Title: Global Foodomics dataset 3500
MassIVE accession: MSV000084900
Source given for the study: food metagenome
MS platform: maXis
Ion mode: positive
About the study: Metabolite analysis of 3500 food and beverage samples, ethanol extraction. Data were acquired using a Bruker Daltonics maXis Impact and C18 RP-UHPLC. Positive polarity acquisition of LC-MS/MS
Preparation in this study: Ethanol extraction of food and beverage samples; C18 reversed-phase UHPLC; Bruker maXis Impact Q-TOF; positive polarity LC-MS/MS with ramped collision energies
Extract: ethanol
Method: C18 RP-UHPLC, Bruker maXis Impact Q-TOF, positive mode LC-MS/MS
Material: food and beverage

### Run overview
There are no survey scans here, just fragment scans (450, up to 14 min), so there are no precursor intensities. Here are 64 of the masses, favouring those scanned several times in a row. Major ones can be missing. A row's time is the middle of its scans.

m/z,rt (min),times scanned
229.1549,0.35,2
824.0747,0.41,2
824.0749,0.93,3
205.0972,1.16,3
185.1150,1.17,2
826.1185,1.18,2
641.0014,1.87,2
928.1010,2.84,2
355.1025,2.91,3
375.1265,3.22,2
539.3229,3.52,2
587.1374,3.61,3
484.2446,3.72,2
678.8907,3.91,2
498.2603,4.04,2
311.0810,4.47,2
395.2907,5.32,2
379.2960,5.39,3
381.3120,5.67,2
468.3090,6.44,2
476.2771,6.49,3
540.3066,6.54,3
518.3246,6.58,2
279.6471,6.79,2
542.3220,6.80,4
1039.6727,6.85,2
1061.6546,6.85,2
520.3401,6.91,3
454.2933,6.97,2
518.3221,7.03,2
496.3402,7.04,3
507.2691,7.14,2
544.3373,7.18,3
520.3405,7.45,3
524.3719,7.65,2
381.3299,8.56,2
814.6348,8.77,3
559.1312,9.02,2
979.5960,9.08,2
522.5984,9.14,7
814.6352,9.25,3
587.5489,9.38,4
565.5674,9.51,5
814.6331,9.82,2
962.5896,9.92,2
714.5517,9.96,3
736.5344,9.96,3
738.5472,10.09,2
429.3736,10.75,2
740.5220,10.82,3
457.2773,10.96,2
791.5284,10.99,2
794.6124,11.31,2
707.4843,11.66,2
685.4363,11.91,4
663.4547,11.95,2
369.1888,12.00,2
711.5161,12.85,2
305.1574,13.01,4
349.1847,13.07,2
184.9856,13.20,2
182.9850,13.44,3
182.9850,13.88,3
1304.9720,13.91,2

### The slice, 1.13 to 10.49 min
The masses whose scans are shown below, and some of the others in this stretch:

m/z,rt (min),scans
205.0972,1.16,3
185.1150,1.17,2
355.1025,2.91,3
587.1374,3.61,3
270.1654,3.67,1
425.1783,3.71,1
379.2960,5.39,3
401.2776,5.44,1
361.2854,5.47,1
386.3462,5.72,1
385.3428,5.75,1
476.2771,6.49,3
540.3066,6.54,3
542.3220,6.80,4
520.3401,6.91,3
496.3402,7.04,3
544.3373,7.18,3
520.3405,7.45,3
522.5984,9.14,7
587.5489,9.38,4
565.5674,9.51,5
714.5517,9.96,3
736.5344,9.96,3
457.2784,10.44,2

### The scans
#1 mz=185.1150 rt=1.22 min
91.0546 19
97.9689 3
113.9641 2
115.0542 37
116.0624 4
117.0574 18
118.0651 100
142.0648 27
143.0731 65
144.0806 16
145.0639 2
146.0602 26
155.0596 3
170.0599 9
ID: Unassigned.

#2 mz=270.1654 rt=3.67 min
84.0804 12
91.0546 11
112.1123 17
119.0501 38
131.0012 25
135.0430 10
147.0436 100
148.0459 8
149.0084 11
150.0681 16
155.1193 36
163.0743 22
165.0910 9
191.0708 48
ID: Small ions: 112.1123 C7H14N+, 91.0546 C7H7+, 84.0804 C5H10N+.

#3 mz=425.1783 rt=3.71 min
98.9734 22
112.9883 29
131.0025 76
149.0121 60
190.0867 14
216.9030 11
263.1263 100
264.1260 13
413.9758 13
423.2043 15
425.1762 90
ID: Mass differences fit C6H10O5 to 263.1263. Best ion formula, uncertain: C19H30NaO9+. This ion alone may not settle the call. Much of the strong signal is not assigned to this ion.

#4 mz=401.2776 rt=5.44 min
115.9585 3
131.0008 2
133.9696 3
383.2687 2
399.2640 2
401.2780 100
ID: Best ion formula, uncertain: C22H38N2NaO3+. This ion alone may not settle the call.

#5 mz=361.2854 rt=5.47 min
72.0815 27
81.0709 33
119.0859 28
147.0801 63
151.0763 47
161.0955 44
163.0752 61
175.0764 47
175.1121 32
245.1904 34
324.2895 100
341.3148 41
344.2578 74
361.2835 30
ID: Mass differences fit NH3 to 344.2578. Fragment formulas: 344.2578 C22H34NO2+, 163.0752 C10H11O2+, 151.0763 C9H11O2+, 147.0801 C10H11O+. Best ion formula, uncertain: C22H37N2O2+.

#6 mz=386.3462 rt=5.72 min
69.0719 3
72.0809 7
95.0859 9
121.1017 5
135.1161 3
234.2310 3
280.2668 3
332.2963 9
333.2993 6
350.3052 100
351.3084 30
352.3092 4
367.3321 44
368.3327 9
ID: Small ions: 121.1017 C9H13+, 95.0859 C7H11+, 72.0809 C4H10N+.

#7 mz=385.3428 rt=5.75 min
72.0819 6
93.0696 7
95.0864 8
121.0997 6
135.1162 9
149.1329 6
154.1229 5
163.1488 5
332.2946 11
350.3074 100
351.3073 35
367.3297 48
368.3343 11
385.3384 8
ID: Small ions: 149.1329 C11H17+, 93.0696 C7H9+.

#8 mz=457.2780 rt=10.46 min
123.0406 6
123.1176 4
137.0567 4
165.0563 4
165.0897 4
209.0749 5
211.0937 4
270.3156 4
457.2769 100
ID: Best ion formula, uncertain: C22H42NaO8+. A better scan would help confirm this.

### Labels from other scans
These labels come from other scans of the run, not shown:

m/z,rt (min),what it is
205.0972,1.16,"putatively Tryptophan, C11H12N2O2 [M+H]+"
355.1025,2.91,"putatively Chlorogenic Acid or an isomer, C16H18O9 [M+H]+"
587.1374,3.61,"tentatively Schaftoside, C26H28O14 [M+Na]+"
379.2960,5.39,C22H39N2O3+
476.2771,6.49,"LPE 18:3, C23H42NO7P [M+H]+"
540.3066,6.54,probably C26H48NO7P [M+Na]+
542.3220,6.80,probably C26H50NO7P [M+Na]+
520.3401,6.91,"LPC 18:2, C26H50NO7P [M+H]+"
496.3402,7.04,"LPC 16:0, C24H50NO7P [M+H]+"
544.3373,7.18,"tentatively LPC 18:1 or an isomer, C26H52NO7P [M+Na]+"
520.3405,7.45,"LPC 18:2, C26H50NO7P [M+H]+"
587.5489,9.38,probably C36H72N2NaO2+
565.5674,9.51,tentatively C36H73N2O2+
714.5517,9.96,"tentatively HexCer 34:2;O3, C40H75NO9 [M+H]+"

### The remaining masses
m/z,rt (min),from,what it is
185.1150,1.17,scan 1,unknown
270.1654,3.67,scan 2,unknown
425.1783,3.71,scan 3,tentatively C19H30NaO9+ (the spectrum may be mixed)
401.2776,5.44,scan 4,tentatively C22H38N2NaO3+
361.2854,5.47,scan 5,tentatively C22H37N2O2+
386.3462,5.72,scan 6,unknown
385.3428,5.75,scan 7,unknown
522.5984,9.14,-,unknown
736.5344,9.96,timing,probably [M+Na]+ of the molecule that gives 714.5517 (tentatively HexCer 34:2;O3)
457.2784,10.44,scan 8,tentatively C22H42NaO8+

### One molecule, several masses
- At 9.96 min, 2 masses probably come from one molecule, tentatively HexCer 34:2;O3 (C40H75NO9): 714.5517 [M+H]+ and 736.5344 [M+Na]+.